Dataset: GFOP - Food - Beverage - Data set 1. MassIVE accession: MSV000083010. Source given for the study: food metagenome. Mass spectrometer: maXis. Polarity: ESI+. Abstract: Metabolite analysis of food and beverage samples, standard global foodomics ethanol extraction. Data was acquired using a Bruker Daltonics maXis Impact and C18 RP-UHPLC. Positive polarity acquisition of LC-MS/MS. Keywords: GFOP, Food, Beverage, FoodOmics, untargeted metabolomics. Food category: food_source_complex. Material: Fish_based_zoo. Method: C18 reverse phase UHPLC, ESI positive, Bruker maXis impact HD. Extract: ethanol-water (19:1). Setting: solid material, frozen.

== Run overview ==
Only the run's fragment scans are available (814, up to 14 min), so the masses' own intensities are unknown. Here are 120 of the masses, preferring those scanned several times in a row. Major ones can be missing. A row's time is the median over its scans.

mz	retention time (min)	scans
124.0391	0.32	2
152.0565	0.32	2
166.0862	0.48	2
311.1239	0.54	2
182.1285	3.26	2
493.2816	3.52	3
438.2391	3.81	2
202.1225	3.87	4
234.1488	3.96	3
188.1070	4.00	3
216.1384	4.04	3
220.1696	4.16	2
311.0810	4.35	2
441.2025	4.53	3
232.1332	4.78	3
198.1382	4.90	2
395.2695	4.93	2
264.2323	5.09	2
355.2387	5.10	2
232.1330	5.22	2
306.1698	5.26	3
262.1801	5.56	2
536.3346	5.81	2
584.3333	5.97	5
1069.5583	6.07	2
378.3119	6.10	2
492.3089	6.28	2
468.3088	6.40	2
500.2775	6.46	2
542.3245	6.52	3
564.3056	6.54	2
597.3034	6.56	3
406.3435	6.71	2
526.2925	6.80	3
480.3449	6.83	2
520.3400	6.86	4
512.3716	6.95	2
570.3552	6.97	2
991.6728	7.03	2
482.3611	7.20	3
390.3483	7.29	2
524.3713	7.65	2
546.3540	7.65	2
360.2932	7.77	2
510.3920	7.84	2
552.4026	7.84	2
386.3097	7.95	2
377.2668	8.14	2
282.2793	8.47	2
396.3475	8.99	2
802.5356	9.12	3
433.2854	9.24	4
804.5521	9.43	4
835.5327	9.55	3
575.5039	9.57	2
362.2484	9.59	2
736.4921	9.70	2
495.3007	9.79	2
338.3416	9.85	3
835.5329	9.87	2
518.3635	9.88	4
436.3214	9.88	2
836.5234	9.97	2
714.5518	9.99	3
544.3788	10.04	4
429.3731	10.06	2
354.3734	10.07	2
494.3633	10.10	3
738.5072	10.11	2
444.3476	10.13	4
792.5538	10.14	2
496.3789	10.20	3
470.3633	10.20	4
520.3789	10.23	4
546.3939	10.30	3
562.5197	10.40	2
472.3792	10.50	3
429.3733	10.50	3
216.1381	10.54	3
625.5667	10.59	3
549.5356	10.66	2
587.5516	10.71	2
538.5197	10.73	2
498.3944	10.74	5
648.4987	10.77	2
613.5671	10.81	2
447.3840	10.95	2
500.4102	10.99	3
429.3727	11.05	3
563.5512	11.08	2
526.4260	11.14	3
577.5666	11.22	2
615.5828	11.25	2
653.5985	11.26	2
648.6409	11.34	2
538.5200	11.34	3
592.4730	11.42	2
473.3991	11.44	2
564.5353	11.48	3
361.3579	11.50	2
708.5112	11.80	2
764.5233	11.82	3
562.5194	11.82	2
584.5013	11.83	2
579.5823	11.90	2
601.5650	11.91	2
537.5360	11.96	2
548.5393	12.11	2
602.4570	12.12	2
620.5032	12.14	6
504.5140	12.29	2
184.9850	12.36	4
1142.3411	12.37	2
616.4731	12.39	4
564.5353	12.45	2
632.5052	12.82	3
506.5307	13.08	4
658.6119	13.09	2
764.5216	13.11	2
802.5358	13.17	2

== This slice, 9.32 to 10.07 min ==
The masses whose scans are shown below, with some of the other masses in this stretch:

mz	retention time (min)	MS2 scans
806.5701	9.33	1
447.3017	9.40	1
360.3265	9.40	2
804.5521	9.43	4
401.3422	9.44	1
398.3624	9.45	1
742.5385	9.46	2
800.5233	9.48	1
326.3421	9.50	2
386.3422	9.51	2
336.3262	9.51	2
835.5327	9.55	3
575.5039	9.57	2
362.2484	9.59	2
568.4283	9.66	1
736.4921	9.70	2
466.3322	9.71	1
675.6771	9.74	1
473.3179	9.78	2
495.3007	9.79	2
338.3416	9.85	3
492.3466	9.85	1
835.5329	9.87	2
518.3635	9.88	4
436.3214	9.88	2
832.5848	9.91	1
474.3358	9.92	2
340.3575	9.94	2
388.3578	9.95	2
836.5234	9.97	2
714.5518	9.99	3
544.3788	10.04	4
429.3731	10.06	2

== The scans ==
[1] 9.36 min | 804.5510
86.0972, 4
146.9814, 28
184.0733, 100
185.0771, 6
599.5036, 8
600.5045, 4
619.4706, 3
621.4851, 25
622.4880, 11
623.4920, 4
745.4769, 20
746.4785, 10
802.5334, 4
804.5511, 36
[M+H]+ of PC 38:7, C46H78NO8P. (p = 0.93)

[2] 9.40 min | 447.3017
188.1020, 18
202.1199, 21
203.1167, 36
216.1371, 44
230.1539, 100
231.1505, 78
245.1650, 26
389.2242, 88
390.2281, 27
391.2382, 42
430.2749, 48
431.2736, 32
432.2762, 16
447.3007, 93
Neutral losses: NH3 to 430.2749, C4H8 to 391.2382. No formula scored well. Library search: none.

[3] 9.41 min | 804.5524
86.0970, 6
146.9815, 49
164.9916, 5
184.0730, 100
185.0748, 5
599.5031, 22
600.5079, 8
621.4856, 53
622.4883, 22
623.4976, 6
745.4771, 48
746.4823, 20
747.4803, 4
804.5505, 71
Composition C44H80NNaO8P+; not identified further. (p = 0.98) Class: Glycerophospholipids.

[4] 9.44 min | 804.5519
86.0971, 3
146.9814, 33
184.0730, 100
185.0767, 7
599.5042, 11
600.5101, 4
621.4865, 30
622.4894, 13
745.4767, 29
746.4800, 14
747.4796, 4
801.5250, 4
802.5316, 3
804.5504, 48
Composition C44H80NNaO8P+; not identified further. (p = 0.98) Class: Glycerophospholipids.

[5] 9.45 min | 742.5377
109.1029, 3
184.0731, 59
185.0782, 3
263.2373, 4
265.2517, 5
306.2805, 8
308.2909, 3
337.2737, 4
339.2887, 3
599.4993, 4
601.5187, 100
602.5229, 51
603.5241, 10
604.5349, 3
Composition C41H77NO8P+; not identified further. (p = 0.99) Class: Glycerophospholipids.

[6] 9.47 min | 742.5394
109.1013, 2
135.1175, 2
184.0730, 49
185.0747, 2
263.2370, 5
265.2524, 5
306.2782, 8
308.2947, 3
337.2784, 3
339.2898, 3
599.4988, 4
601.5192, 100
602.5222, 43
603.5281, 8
Composition C41H77NO8P+; not identified further. (p = 0.99) Class: Glycerophospholipids.

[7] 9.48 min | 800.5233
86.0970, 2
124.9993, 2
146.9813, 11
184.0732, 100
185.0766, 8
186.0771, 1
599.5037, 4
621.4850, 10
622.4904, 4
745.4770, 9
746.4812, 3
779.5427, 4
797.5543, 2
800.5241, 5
Ion formula probably C44H76NNaO8P+. (p = 0.76) Class: Glycerophospholipids.

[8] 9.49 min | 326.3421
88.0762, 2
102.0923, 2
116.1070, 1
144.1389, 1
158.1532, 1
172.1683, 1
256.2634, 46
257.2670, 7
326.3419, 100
Likely formula C21H43NO ([M+H]+, ion C21H44NO+). (p = 1.00). Class: Fatty Acyls.
Ranked candidates for C21H43NO [M+H]+: amylamine-C16:0, CCCCCCCCCCCCCCCC(=O)NCCCCC, p=0.16 | N-(3-methylbutyl)hexadecanamide, CCCCCCCCCCCCCCCC(=O)NCCC(C)C, p=0.10 | CCCCCCCCCCCCCCCC(=O)NCC(C)CC (in silico), p=0.06 | none of these, p=0.68

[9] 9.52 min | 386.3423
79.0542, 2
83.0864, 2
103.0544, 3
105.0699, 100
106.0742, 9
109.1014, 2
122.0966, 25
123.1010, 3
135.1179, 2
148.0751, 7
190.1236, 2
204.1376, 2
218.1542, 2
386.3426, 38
Tentatively the lipid FA 18:1 amide of phenethylamine (C26H43NO, [M+H]+). (p = 0.53)

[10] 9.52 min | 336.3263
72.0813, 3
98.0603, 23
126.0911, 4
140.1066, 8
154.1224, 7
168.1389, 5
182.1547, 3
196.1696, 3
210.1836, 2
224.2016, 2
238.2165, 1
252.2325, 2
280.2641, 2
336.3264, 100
Tentatively the lipid FA 18:1 amide of pyrrolidine (C22H41NO, [M+H]+). (p = 0.56)

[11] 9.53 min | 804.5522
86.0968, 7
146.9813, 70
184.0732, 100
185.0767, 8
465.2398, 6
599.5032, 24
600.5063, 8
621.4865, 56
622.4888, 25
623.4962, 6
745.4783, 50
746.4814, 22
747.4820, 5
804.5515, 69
Composition C44H80NNaO8P+; not identified further. (p = 0.98) Class: Glycerophospholipids.

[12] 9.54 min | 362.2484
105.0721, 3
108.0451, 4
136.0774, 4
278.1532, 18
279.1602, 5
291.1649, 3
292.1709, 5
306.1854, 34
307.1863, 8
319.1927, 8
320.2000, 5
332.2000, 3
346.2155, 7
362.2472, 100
Neutral losses: C3H6 to 320.2000, C4H8 to 306.1854. Formula candidates: C25H32NO+, score 0.85. The first would be C25H31NO as [M+H]+. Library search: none.

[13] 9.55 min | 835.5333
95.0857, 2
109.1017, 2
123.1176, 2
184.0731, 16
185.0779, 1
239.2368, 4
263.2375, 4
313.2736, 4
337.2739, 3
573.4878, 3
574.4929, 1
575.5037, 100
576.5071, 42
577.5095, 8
Tentatively the lipid PI 34:2 (C43H79O13P, [M+H]+). (p = 0.64)

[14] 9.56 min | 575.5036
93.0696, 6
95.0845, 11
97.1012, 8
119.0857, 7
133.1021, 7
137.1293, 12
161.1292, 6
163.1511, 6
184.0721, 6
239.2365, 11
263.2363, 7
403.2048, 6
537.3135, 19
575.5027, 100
Low-mass fragments fit 119.0857 C9H11+, 97.1012 C7H13+, 93.0696 C7H9+. No formula scored well. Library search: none.

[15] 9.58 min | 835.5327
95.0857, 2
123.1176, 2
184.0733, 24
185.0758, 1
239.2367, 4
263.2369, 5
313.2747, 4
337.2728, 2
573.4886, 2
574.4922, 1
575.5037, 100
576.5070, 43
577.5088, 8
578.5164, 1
Tentatively the lipid PI 34:2 (C43H79O13P, [M+H]+). (p = 0.64)

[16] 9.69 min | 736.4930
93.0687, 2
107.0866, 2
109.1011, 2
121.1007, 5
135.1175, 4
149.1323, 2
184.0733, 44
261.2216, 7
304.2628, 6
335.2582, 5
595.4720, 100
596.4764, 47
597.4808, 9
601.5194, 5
Composition C41H71NO8P+; not identified further. (p = 1.00) Class: Glycerophospholipids.

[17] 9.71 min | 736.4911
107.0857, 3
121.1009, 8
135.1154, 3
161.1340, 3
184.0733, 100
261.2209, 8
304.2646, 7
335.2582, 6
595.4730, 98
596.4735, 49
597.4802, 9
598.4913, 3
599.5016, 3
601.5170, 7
Composition C41H71NO8P+; not identified further. (p = 1.00) Class: Glycerophospholipids.

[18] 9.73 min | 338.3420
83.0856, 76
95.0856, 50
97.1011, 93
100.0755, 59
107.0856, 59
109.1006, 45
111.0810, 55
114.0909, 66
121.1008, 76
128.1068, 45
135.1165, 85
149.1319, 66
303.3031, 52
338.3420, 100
Composition C22H44NO+; not identified further. (p = 1.00) Class: Fatty Acyls.

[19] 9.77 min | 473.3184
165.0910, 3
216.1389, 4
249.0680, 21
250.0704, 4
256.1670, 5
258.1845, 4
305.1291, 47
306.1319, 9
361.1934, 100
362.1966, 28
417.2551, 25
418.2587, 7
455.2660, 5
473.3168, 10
Likely formula C29H45O3P ([M+H]+, ion C29H46O3P+). (p = 0.93). Class: Benzene and substituted derivatives.
Ranked candidates for C29H45O3P [M+H]+: CC(C)(C)c1ccc(OP(C)(=O)Oc2ccc(C(C)(C)C)cc2C(C)(C)C)c(C(C)(C)C)c1, p=0.25 | bis(2,4-ditert-butylphenyl) methyl phosphite, COP(Oc1ccc(C(C)(C)C)cc1C(C)(C)C)Oc1ccc(C(C)(C)C)cc1C(C)(C)C, p=0.14 | Cc1cc(C(C)(C)C)c(OP(O)Oc2ccc(C(C)(C)C)cc2C(C)(C)C)c(C(C)(C)C)c1, p=0.11 | none of these, p=0.50

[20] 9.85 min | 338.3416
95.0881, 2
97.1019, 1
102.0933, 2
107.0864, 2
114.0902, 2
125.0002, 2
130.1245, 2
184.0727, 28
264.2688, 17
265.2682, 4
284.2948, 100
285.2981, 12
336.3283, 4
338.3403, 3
Composition C22H44NO+; not identified further. (p = 0.99)

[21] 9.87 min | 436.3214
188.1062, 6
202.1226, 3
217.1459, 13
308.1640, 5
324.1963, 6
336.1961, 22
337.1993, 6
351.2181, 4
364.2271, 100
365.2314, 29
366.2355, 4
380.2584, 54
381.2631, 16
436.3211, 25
Neutral losses: C4H8 to 380.2584. Formula candidates: C29H42NO2+, score 0.80. The first would be C29H41NO2 as [M+H]+. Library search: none.

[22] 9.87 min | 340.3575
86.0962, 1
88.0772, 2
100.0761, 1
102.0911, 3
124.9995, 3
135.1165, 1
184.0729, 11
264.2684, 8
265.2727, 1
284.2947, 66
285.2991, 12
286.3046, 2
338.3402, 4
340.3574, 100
Neutral losses: C4H8 to 284.2947. Likely formula C22H45NO ([M+H]+, ion C22H46NO+). This scan alone may not settle the call. (p = 0.93).
Ranked candidates for C22H45NO [M+H]+: N-butyloctadecanamide, CCCCCCCCCCCCCCCCCC(=O)NCCCC, p=0.11 | none of these, p=0.89

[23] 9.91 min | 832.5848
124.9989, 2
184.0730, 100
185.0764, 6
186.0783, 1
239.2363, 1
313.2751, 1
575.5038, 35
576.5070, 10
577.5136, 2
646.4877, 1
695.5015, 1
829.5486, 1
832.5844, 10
PC 40:7, C48H82NO8P, [M+H]+; phosphatidylcholine by its class-specific fragments. Sum composition; the individual chains are not resolved.

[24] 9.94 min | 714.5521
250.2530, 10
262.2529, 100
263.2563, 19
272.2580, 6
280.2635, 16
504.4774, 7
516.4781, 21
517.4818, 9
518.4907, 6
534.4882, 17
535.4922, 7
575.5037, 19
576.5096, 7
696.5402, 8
Neutral losses: C6H12O6 to 534.4882. Tentatively the lipid HexCer 34:2;O3 (C40H75NO9, [M+H]+). (p = 0.53)

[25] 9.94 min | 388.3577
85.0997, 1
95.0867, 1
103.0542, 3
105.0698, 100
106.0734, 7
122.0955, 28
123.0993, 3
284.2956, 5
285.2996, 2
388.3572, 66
[M+H]+ of C26H45NO; a weak lead is N-(2-phenylethyl)octadecanamide, CCCCCCCCCCCCCCCCCC(=O)NCCc1ccccc1 or something close to it. The candidate was generated in silico. (p = 0.68) Class: Fatty Acyls.

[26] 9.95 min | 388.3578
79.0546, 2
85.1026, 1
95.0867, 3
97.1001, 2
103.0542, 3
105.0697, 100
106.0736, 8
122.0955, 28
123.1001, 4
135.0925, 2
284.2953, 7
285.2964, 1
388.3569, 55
Likely formula C26H45NO ([M+H]+, ion C26H46NO+). (p = 0.91). Class: Fatty Acyls. This scan alone may not settle the call.
Ranked candidates for C26H45NO [M+H]+: N-(2-phenylethyl)octadecanamide, CCCCCCCCCCCCCCCCCC(=O)NCCc1ccccc1 (in silico), p=0.14 | none of these, p=0.86

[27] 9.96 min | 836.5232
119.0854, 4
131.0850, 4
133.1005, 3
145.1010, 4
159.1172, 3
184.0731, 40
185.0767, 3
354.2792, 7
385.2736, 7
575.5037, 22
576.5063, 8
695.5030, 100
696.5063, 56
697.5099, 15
Composition C49H75NO8P+; not identified further. (p = 0.97) Class: Glycerophospholipids.

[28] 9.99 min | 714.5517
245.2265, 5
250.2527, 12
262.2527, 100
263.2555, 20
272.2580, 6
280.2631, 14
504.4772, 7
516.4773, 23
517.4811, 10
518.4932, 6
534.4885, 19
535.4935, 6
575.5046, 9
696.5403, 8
Neutral losses: C6H12O6 to 534.4885. Tentatively the lipid HexCer 34:2;O3 (C40H75NO9, [M+H]+). (p = 0.53)

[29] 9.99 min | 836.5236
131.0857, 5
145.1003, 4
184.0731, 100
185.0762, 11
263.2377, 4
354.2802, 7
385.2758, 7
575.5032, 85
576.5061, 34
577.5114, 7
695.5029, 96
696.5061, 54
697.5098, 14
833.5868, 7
Neutral losses: C2H8NO4P to 695.5029. Ion formula probably C49H75NO8P+. (p = 0.88) Class: Glycerophospholipids.

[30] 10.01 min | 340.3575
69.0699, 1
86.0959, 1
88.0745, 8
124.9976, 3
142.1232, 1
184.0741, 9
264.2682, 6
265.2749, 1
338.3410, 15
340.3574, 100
Low-mass fragments fit 142.1232 C8H16NO+, 86.0959 C5H12N+, 69.0699 C5H9+. No formula scored well. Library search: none.

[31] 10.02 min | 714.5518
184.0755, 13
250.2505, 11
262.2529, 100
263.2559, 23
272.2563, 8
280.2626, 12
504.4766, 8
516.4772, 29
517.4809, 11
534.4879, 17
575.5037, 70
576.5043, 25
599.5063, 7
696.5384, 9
Neutral losses: C6H12O6 to 534.4879. Tentatively the lipid HexCer 34:2;O3 (C40H75NO9, [M+H]+). (p = 0.53)

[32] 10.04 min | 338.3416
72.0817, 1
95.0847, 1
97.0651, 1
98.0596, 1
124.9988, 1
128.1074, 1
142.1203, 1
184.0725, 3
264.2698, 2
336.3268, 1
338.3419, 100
Low-mass fragments fit 128.1074 C7H14NO+, 97.0651 C6H9O+. No formula scored well. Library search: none.

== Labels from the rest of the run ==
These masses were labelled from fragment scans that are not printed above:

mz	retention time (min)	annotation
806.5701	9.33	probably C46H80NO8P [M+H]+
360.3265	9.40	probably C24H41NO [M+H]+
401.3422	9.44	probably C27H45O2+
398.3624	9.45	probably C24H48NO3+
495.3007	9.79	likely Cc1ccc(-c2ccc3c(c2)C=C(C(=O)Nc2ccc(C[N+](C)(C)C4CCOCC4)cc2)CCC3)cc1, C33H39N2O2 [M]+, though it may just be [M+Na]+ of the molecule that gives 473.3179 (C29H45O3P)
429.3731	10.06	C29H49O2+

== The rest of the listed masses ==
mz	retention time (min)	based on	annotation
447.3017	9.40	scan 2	unassigned
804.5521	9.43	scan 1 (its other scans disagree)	PC 38:7, C46H78NO8P [M+H]+
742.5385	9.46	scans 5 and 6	C41H77NO8P+
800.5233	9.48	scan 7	tentatively C44H76NNaO8P+
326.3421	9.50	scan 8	probably C21H43NO [M+H]+
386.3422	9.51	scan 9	tentatively FA 18:1 amide of phenethylamine, C26H43NO [M+H]+
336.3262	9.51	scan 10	tentatively FA 18:1 amide of pyrrolidine, C22H41NO [M+H]+, usually a lab contaminant
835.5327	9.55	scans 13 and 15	tentatively PI 34:2, C43H79O13P [M+H]+
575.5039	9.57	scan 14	unassigned
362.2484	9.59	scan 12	unassigned
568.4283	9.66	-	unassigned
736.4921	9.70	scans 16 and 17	C41H71NO8P+
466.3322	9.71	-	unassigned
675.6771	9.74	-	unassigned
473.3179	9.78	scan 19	probably C29H45O3P [M+H]+
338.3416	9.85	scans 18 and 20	C22H44NO+
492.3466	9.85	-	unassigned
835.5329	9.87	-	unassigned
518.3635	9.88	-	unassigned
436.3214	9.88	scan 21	unassigned
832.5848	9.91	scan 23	PC 40:7, C48H82NO8P [M+H]+
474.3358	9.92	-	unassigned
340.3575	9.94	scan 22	probably C22H45NO [M+H]+
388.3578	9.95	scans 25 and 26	tentatively N-(2-phenylethyl)octadecanamide or an isomer, C26H45NO [M+H]+
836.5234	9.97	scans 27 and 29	C49H75NO8P+
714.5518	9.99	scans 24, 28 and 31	tentatively HexCer 34:2;O3, C40H75NO9 [M+H]+
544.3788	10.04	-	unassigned